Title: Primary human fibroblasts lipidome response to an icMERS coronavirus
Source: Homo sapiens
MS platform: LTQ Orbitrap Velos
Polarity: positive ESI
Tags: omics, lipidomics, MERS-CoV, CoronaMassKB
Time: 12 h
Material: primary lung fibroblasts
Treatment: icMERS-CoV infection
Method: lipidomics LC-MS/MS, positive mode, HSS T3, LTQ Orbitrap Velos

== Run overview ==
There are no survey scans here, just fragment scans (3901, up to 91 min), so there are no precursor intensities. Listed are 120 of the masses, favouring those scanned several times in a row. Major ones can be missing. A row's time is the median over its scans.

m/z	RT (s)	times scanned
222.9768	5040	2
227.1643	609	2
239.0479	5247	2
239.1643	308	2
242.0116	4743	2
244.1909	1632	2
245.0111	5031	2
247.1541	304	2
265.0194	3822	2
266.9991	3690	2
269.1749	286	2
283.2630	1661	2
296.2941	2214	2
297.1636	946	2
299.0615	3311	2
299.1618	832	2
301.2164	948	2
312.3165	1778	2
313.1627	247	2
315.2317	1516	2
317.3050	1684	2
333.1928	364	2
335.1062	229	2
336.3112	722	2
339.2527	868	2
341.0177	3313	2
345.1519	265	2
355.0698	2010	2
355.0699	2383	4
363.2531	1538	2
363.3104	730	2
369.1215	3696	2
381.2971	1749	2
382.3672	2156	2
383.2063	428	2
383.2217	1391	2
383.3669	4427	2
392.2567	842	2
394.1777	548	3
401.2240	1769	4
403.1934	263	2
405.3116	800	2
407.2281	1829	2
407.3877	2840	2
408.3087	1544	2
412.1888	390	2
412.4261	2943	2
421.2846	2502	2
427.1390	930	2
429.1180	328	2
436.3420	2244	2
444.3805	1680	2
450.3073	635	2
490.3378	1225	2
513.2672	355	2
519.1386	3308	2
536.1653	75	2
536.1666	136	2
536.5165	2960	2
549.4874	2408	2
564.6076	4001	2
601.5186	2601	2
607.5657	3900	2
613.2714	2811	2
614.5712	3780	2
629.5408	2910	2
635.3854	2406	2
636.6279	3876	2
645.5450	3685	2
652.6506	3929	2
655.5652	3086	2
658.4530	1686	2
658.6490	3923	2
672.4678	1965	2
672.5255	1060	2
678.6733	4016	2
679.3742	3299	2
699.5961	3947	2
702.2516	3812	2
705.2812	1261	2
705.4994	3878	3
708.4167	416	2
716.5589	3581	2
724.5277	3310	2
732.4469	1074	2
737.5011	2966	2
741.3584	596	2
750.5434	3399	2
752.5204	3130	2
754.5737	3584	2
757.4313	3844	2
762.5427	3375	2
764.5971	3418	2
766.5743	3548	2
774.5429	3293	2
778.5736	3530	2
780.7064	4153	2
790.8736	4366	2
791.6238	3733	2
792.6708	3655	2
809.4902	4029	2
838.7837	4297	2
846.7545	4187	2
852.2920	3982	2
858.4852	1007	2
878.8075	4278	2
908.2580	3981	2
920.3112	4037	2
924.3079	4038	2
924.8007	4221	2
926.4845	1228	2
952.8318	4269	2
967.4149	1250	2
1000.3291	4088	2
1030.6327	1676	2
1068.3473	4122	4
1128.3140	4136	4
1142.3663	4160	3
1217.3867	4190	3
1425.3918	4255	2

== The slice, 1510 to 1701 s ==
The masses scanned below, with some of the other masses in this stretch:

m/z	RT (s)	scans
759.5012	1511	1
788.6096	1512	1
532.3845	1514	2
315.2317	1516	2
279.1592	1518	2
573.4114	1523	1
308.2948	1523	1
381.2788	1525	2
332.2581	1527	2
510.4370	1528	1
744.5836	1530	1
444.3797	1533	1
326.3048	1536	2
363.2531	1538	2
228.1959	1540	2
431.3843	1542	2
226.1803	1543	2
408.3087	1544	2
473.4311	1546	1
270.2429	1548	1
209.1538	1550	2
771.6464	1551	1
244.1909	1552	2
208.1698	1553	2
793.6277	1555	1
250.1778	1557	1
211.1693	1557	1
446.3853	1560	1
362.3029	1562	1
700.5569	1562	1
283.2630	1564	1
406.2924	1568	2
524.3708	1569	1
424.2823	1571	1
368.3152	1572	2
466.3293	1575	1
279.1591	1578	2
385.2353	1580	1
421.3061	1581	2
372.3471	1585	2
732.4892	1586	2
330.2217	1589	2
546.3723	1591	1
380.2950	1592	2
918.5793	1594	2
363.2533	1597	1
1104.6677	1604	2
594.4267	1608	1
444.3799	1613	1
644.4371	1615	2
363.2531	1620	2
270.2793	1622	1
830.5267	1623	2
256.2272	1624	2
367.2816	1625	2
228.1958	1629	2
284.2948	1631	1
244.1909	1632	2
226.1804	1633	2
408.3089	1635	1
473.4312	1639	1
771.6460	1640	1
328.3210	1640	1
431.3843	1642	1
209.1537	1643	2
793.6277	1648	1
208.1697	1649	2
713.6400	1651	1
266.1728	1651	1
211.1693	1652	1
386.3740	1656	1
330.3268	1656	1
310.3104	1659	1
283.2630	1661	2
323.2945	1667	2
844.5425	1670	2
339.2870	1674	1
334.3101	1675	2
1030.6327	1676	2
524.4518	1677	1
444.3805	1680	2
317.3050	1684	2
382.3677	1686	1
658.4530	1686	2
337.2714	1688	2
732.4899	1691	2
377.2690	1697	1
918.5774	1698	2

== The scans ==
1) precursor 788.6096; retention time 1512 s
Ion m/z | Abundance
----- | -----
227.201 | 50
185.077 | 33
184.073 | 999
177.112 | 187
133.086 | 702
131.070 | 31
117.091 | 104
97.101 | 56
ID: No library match. No formula scored well. By mass alone: 133.086 C6H13O3+, 117.091 C6H13O2+, 97.101 C7H13+. Often a marker: 133.086 (polyethylene glycol unit); isomers are possible.

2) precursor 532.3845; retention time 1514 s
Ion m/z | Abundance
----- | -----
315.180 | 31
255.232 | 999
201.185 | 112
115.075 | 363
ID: Likely formula C28H50O8 ([M+NH4]+, ion C28H54NO8+). Estimated probability 0.96.
Peak assignments: 255.232 = C16H31O2+; 201.185 = C12H25O2+; 115.075 = C6H11O2+

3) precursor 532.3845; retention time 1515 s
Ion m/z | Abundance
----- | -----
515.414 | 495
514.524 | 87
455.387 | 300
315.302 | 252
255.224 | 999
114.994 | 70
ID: Ion formula C28H54NO8+; adduct and structure open. A better scan would help confirm this. Some main peaks are unassigned, so the spectrum may be mixed.

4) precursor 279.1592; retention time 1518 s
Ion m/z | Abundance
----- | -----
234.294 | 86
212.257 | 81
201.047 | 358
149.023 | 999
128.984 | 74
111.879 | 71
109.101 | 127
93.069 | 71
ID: Likely formula C16H22O4 ([M+H]+, ion C16H23O4+). Estimated probability 0.96. Likely class: Benzene and substituted derivatives.
Peak assignments: 149.023 = C8H5O3+; 109.101 = C8H13+; 93.069 = C7H9+
Chance of each structure for C16H22O4 [M+H]+: Dibutyl phthalate, CCCCOC(=O)c1ccccc1C(=O)OCCCC: 0.35; Diisobutyl phthalate, CC(C)COC(=O)c1ccccc1C(=O)OCC(C)C: 0.05; Octyl hydrogen phthalate, CCCCCCCCOC(=O)c1ccccc1C(=O)O: 0.03; 2-Methyl butyl propyl phthalate, CCCOC(=O)c1ccccc1C(=O)OCC(C)CC: 0.03; other: 0.54

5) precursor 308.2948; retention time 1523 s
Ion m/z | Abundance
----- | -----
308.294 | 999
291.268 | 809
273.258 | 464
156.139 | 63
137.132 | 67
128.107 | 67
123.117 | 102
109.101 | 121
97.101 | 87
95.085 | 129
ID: Ion formula C20H38NO+; adduct and structure open. Estimated probability 0.99.
Peak assignments: 308.294 = precursor; 291.268 = C20H35O+ (loss of NH3); 273.258 = C20H33+ (loss of H2O + NH3); 156.139 = C9H18NO+; 137.132 = C10H17+; 128.107 = C7H14NO+; 123.117 = C9H15+; 109.101 = C8H13+; 97.101 = C7H13+; 95.085 = C7H11+

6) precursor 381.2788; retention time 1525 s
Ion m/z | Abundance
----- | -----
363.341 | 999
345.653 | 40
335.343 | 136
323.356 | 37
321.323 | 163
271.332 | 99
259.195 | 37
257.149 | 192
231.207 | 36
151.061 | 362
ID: Tentative composition C26H37O2+. A better scan would help confirm this. Some main peaks are unassigned, so the spectrum may be mixed.

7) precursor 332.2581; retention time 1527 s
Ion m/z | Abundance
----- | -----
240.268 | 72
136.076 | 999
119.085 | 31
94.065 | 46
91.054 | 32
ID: Ion formula C21H34NO2+; adduct and structure open. Estimated probability 0.94.
Peak assignments: 136.076 = C8H10NO+; 94.065 = C6H8N+
Chance of each structure for C21H35NO3 [M+H-H2O]+: CCCCCCCCCCCCC(=O)NCC(O)c1ccc(O)cc1 (in silico): 0.12; other: 0.88

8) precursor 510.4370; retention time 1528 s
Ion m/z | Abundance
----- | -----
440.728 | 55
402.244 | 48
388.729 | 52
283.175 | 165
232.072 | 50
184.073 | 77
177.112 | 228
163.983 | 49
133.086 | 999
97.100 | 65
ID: [M+NH4]+ of C27H56O7; a weak lead is CCCCCCCCCCCCCCCOCCOCCOCCOCCOCCOCCO or something close to it. Estimated probability 0.52. Likely class: Organooxygen compounds.
Peak assignments: 283.175 = C12H27O7+; 97.100 = C7H13+
Chance of each structure for C27H56O7 [M+NH4]+: CCCCCCCCCCCCCCCOCCOCCOCCOCCOCCOCCO: 0.38; other: 0.62

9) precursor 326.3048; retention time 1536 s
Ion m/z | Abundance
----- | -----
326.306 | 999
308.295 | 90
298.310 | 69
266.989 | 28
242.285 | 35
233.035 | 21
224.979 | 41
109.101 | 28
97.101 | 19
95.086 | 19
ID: Ion formula C20H40NO2+; adduct and structure open. Estimated probability 0.99.
Peak assignments: 326.306 = precursor; 308.295 = C20H38NO+ (loss of H2O); 298.310 = C19H40NO+ (loss of CO); 242.285 = C16H36N+ (loss of C4H4O2); 109.101 = C8H13+; 97.101 = C7H13+; 95.086 = C7H11+

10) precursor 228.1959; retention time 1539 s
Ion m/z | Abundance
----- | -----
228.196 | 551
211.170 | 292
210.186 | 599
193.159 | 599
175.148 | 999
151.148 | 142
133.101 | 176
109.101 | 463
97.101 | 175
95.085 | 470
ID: Ion formula C13H26NO2+; adduct and structure open. Estimated probability 1.00. Likely class: Fatty Acyls.
Peak assignments: 228.196 = precursor; 211.170 = C13H23O2+ (loss of NH3); 210.186 = C13H24NO+ (loss of H2O); 193.159 = C13H21O+ (loss of H2O + NH3); 175.148 = C13H19+ (loss of 2 H2O + NH3); 151.148 = C11H19+ (loss of C2H7NO2); 133.101 = C10H13+; 109.101 = C8H13+; 97.101 = C7H13+; 95.085 = C7H11+

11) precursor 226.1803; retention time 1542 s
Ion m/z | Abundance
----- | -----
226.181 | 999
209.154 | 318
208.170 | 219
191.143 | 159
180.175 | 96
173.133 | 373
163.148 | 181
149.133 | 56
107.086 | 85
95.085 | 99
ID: Ion formula C13H24NO2+; adduct and structure open. Estimated probability 1.00.
Peak assignments: 226.181 = precursor; 209.154 = C13H21O2+ (loss of NH3); 208.170 = C13H22NO+ (loss of H2O); 191.143 = C13H19O+ (loss of H2O + NH3); 180.175 = C12H22N+ (loss of CH2O2); 173.133 = C13H17+ (loss of 2 H2O + NH3); 163.148 = C12H19+ (loss of CH5NO2); 149.133 = C11H17+ (loss of C2H7NO2); 107.086 = C8H11+; 95.085 = C7H11+

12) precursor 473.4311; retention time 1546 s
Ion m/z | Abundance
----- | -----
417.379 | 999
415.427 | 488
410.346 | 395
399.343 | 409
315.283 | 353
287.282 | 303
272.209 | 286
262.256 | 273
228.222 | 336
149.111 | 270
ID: Tentative composition C27H57N2O4+.

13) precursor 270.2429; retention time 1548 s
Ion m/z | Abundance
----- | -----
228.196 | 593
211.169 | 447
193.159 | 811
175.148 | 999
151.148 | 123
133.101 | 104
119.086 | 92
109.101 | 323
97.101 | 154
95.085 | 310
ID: Ion formula C16H32NO2+; adduct and structure open. Estimated probability 0.99.
Peak assignments: 228.196 = C13H26NO2+ (loss of C3H6); 211.169 = C13H23O2+ (loss of C3H9N); 193.159 = C13H21O+; 175.148 = C13H19+; 151.148 = C11H19+; 133.101 = C10H13+; 119.086 = C9H11+; 109.101 = C8H13+; 97.101 = C7H13+; 95.085 = C7H11+

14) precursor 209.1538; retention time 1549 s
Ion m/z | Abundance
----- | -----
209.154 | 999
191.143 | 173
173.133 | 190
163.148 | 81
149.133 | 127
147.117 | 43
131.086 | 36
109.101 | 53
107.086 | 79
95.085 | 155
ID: Ion formula C13H21O2+; adduct and structure open. Estimated probability 1.00.
Peak assignments: 209.154 = precursor; 191.143 = C13H19O+ (loss of H2O); 173.133 = C13H17+ (loss of 2 H2O); 163.148 = C12H19+ (loss of CH2O2); 149.133 = C11H17+ (loss of C2H4O2); 147.117 = C11H15+ (loss of C2H6O2); 131.086 = C10H11+; 109.101 = C8H13+; 107.086 = C8H11+; 95.085 = C7H11+

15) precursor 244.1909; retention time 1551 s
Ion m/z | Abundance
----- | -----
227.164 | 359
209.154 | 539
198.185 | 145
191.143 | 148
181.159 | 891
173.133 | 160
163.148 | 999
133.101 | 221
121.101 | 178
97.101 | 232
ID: Ion formula C13H26NO3+; adduct and structure open. Estimated probability 1.00.
Peak assignments: 227.164 = C13H23O3+ (loss of NH3); 209.154 = C13H21O2+ (loss of H2O + NH3); 198.185 = C12H24NO+ (loss of CH2O2); 191.143 = C13H19O+ (loss of 2 H2O + NH3); 181.159 = C12H21O+ (loss of CH5NO2); 173.133 = C13H17+; 163.148 = C12H19+; 133.101 = C10H13+; 121.101 = C9H13+; 97.101 = C7H13+

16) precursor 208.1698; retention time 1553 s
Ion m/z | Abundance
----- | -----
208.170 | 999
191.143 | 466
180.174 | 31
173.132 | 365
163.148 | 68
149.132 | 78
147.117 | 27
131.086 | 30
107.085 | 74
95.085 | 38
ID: Ion formula C13H22NO+; adduct and structure open. Estimated probability 0.99.
Peak assignments: 208.170 = precursor; 191.143 = C13H19O+ (loss of NH3); 180.174 = C12H22N+ (loss of CO); 173.132 = C13H17+ (loss of H2O + NH3); 163.148 = C12H19+ (loss of CH3NO); 149.132 = C11H17+ (loss of C2H5NO); 147.117 = C11H15+ (loss of C2H7NO); 131.086 = C10H11+; 107.085 = C8H11+; 95.085 = C7H11+

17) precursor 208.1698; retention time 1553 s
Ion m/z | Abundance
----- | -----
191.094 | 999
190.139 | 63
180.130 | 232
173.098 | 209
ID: Ion formula C13H22NO+; adduct and structure open. A better scan would help confirm this. Some main peaks are unassigned, so the spectrum may be mixed.

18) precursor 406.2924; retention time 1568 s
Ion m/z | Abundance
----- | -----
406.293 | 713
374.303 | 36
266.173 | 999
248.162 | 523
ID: Ion formula C22H41NNaO4+; adduct and structure open. Estimated probability 0.99.
Peak assignments: 406.293 = precursor; 266.173 = C13H25NNaO3+; 248.162 = C13H23NNaO2+

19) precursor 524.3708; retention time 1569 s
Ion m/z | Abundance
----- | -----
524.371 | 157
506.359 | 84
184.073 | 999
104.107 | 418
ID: Lipid: LPC 18:0 (C26H54NO7P, [M+H]+).
Peak assignments: 524.371 = precursor; 506.359 = C26H53NO6P+ (loss of H2O); 184.073 = C5H15NO4P+; 104.107 = C5H14NO+

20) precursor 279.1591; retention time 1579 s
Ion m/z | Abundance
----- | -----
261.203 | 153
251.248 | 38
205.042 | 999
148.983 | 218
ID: Ion formula C16H23O4+; adduct and structure open. A better scan would help confirm this. Some main peaks are unassigned, so the spectrum may be mixed.

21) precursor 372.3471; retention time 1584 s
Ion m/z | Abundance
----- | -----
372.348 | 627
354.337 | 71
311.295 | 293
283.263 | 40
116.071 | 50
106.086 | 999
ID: [M+H]+ of C22H45NO3; a weak lead is N,N-bis(2-hydroxyethyl)octadecanamide, CCCCCCCCCCCCCCCCCC(=O)N(CCO)CCO or something close to it. Estimated probability 0.52. Likely class: Fatty Acyls.
Peak assignments: 372.348 = precursor; 354.337 = C22H44NO2+ (loss of H2O); 311.295 = C20H39O2+ (loss of C2H7NO); 116.071 = C5H10NO2+; 106.086 = C4H12NO2+
Chance of each structure for C22H45NO3 [M+H]+: N,N-bis(2-hydroxyethyl)octadecanamide, CCCCCCCCCCCCCCCCCC(=O)N(CCO)CCO: 0.41; other: 0.59

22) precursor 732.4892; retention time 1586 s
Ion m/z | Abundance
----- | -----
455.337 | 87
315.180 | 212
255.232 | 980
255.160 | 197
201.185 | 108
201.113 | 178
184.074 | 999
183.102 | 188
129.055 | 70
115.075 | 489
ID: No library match. Candidate ion formulas, none certain: C38H70NO12+, score 0.71. Under C38H70NO12+: assigned product ions: 455.337 C26H47O6+, 315.180 C16H27O6+, 255.232 C16H31O2+, 255.160 C14H23O4+, 201.185 C12H25O2+, 201.113 C10H17O4+, 183.102 C10H15O3+, 129.055 C6H9O3+, 115.075 C6H11O2+.

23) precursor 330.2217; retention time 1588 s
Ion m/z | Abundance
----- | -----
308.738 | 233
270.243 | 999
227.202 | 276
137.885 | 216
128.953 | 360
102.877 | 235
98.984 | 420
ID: Tentative composition C24H28N+.

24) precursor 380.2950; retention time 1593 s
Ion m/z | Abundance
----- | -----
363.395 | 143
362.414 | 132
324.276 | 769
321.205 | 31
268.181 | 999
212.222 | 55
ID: Ion formula C26H38NO+; adduct and structure open. A better scan would help confirm this. Some main peaks are unassigned, so the spectrum may be mixed.

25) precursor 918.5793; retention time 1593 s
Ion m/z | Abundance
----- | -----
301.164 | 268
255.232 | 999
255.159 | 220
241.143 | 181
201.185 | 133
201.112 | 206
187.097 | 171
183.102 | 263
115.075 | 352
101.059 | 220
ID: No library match. No formula scored well. By mass alone: 115.075 C6H11O2+, 101.059 C5H9O2+.

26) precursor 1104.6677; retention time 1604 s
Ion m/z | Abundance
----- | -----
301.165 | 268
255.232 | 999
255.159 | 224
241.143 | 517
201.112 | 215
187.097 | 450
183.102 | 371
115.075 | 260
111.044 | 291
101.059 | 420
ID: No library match. No formula scored well. By mass alone: 115.075 C6H11O2+, 111.044 C6H7O2+, 101.059 C5H9O2+.

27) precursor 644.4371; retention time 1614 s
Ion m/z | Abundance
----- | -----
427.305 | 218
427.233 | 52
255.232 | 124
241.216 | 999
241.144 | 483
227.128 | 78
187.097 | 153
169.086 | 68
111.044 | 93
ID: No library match. Candidate ion formulas, none certain: C34H62NO10+, score 0.73. The first would be C34H58O10 as [M+NH4]+. Under C34H62NO10+: peaks explained: 427.305 C24H43O6+, 427.233 C22H35O8+, 255.232 C16H31O2+, 241.216 C15H29O2+, 241.144 C13H21O4+, 227.128 C12H19O4+, 187.097 C9H15O4+, 169.086 C9H13O3+, 111.044 C6H7O2+.

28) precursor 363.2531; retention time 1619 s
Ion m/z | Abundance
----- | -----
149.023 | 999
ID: Likely formula C22H34O4 ([M+H]+, ion C22H35O4+). Estimated probability 0.90. Likely class: Benzene and substituted derivatives. A better scan would help confirm this.
Peak assignments: 149.023 = C8H5O3+

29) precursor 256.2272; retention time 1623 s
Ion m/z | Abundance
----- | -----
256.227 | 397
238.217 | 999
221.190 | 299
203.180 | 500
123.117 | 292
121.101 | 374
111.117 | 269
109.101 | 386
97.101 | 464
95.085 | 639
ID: Ion formula C15H30NO2+; adduct and structure open. Estimated probability 0.99.
Peak assignments: 256.227 = precursor; 238.217 = C15H28NO+ (loss of H2O); 221.190 = C15H25O+ (loss of H2O + NH3); 203.180 = C15H23+ (loss of 2 H2O + NH3); 123.117 = C9H15+; 121.101 = C9H13+; 111.117 = C8H15+; 109.101 = C8H13+; 97.101 = C7H13+; 95.085 = C7H11+

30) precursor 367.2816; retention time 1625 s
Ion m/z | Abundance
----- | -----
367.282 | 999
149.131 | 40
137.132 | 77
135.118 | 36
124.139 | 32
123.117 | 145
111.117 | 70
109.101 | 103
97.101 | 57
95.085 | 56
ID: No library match. Candidate ion formulas, none certain: C20H40NaO4+, score 0.12. By mass alone: 137.132 C10H17+, 123.117 C9H15+, 111.117 C8H15+, 109.101 C8H13+, 97.101 C7H13+, 95.085 C7H11+.

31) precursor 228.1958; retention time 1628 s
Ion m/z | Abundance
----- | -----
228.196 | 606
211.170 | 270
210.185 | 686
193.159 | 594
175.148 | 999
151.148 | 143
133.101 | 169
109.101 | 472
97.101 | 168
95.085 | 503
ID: Ion formula C13H26NO2+; adduct and structure open. Estimated probability 1.00.
Peak assignments: 228.196 = precursor; 211.170 = C13H23O2+ (loss of NH3); 210.185 = C13H24NO+ (loss of H2O); 193.159 = C13H21O+ (loss of H2O + NH3); 175.148 = C13H19+ (loss of 2 H2O + NH3); 151.148 = C11H19+ (loss of C2H7NO2); 133.101 = C10H13+; 109.101 = C8H13+; 97.101 = C7H13+; 95.085 = C7H11+

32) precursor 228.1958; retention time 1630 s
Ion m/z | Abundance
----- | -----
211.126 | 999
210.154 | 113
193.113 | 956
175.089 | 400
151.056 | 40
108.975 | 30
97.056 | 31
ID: Ion formula C13H26NO2+; adduct and structure open. A better scan would help confirm this. Some main peaks are unassigned, so the spectrum may be mixed.

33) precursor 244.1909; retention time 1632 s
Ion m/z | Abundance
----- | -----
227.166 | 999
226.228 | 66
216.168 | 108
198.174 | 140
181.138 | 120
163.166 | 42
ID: Tentative composition C13H26NO3+. A better scan would help confirm this.

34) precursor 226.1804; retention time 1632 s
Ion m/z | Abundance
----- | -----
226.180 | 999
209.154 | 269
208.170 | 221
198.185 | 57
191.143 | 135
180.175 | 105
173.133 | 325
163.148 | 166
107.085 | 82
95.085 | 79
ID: Ion formula C13H24NO2+; adduct and structure open. Estimated probability 1.00.
Peak assignments: 226.180 = precursor; 209.154 = C13H21O2+ (loss of NH3); 208.170 = C13H22NO+ (loss of H2O); 198.185 = C12H24NO+ (loss of CO); 191.143 = C13H19O+ (loss of H2O + NH3); 180.175 = C12H22N+ (loss of CH2O2); 173.133 = C13H17+ (loss of 2 H2O + NH3); 163.148 = C12H19+ (loss of CH5NO2); 107.085 = C8H11+; 95.085 = C7H11+

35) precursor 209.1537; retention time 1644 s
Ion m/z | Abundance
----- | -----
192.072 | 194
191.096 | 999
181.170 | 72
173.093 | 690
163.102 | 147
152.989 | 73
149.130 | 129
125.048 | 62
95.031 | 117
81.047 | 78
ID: Ion formula C13H21O2+; adduct and structure open. A better scan would help confirm this. Some main peaks are unassigned, so the spectrum may be mixed.

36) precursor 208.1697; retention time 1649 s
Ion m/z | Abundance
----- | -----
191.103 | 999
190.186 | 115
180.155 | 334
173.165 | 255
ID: Ion formula C13H22NO+; adduct and structure open. A better scan would help confirm this. Some main peaks are unassigned, so the spectrum may be mixed.

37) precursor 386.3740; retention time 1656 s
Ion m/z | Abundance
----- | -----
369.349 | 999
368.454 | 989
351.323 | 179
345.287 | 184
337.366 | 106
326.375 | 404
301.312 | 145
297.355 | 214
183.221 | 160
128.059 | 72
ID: Tentative composition C22H48N3O2+.

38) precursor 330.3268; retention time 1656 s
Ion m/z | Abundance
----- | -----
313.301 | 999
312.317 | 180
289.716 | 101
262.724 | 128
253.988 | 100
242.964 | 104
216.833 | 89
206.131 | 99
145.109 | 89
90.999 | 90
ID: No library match. No formula scored well. Neutral losses: NH3 to 313.301, H2O to 312.317.

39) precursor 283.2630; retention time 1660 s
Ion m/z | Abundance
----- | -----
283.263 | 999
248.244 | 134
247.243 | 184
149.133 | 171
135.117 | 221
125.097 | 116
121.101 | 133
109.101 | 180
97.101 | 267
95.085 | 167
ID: Likely formula C18H34O2 ([M+H]+, ion C18H35O2+). Estimated probability 0.81.
Peak assignments: 283.263 = precursor; 247.243 = C18H31+ (loss of 2 H2O); 149.133 = C11H17+; 135.117 = C10H15+; 125.097 = C8H13O+; 121.101 = C9H13+; 109.101 = C8H13+; 97.101 = C7H13+; 95.085 = C7H11+

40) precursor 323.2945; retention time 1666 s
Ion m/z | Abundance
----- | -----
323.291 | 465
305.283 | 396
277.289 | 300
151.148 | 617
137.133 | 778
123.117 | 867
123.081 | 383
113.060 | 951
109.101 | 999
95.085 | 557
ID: Likely formula C21H38O2 ([M+H]+, ion C21H39O2+). Estimated probability 0.81.
Peak assignments: 323.291 = precursor; 305.283 = C21H37O+ (loss of H2O); 277.289 = C20H37+ (loss of CH2O2); 151.148 = C11H19+; 137.133 = C10H17+; 123.117 = C9H15+; 123.081 = C8H11O+; 113.060 = C6H9O2+; 109.101 = C8H13+; 95.085 = C7H11+
Chance of each structure for C21H38O2 [M+H]+: 3-Hexadecyl-5-methylfuran-2(5H)-one, CCCCCCCCCCCCCCCCC1=CC(C)OC1=O: 0.16; other: 0.84

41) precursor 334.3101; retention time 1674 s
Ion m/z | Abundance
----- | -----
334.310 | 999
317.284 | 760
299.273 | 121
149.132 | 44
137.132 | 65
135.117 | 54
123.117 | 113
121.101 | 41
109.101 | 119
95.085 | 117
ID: Ion formula C22H40NO+; adduct and structure open. Estimated probability 1.00.
Peak assignments: 334.310 = precursor; 317.284 = C22H37O+ (loss of NH3); 299.273 = C22H35+ (loss of H2O + NH3); 149.132 = C11H17+; 137.132 = C10H17+; 135.117 = C10H15+; 123.117 = C9H15+; 121.101 = C9H13+; 109.101 = C8H13+; 95.085 = C7H11+

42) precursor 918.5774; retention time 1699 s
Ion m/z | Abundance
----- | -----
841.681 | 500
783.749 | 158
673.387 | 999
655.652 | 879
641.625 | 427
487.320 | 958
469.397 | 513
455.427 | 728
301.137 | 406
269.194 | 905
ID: Tentative composition C47H84NO16+.

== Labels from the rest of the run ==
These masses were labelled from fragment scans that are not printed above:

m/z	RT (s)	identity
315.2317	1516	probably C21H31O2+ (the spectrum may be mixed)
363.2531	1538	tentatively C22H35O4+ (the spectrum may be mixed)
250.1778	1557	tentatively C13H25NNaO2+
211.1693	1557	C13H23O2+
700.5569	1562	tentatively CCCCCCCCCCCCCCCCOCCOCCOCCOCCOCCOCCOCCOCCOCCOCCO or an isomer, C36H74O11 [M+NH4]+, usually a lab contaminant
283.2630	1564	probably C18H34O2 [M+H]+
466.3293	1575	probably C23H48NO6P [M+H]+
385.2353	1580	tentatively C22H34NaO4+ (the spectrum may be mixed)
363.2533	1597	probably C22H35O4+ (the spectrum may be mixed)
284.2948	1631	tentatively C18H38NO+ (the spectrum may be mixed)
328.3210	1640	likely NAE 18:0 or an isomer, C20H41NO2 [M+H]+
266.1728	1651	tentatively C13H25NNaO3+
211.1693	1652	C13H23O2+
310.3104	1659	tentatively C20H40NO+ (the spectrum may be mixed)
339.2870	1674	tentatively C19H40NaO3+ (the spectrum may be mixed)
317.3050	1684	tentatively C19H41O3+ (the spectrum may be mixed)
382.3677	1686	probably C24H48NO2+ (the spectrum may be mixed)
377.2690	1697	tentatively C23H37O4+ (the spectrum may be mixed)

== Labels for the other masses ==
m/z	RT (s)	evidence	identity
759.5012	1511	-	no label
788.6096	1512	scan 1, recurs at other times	no label (perhaps background, or a peak's tail)
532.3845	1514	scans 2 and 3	probably C28H50O8 [M+NH4]+
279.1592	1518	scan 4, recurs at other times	probably C16H22O4 [M+H]+ (perhaps background, or a peak's tail)
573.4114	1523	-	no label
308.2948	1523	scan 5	C20H38NO+
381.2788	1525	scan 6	tentatively C26H37O2+ (the spectrum may be mixed)
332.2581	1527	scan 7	C21H34NO2+
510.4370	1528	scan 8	tentatively CCCCCCCCCCCCCCCOCCOCCOCCOCCOCCOCCO or an isomer, C27H56O7 [M+NH4]+, usually a lab contaminant
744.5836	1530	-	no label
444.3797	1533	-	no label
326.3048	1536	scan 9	C20H40NO2+
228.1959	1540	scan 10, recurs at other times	C13H26NO2+ (perhaps background, or a peak's tail)
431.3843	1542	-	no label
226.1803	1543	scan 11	C13H24NO2+
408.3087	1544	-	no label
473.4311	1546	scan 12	tentatively C27H57N2O4+
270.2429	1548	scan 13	C16H32NO2+
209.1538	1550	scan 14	C13H21O2+
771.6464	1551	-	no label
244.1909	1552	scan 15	C13H26NO3+
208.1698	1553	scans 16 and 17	C13H22NO+
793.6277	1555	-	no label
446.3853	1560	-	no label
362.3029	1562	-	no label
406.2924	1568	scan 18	C22H41NNaO4+
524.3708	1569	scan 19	LPC 18:0, C26H54NO7P [M+H]+
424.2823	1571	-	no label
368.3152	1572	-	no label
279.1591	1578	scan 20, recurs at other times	probably C16H23O4+ (the spectrum may be mixed) (perhaps background, or a peak's tail)
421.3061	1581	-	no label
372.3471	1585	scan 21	tentatively N,N-bis(2-hydroxyethyl)octadecanamide or an isomer, C22H45NO3 [M+H]+, usually a lab contaminant
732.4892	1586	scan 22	no label
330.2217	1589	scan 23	tentatively C24H28N+
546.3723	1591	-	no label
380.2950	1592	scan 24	probably C26H38NO+ (the spectrum may be mixed)
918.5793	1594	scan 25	no label
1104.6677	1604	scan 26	no label
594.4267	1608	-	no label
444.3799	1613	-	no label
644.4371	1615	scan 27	no label
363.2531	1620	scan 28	probably C22H34O4 [M+H]+
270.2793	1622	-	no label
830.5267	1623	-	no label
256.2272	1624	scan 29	C15H30NO2+
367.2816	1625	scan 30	no label
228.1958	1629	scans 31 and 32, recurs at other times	C13H26NO2+ (perhaps background, or a peak's tail)
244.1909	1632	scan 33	tentatively C13H26NO3+
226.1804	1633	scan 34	C13H24NO2+
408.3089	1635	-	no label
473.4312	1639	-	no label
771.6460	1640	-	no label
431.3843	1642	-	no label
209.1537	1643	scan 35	probably C13H21O2+ (the spectrum may be mixed)
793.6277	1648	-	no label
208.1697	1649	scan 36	probably C13H22NO+ (the spectrum may be mixed)
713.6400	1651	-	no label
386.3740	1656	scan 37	tentatively C22H48N3O2+
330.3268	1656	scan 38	no label
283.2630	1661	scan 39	probably C18H34O2 [M+H]+
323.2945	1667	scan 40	probably C21H38O2 [M+H]+
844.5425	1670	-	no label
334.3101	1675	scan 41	C22H40NO+
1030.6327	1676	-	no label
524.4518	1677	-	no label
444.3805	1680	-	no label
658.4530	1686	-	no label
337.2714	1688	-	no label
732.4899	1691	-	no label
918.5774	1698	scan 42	tentatively C47H84NO16+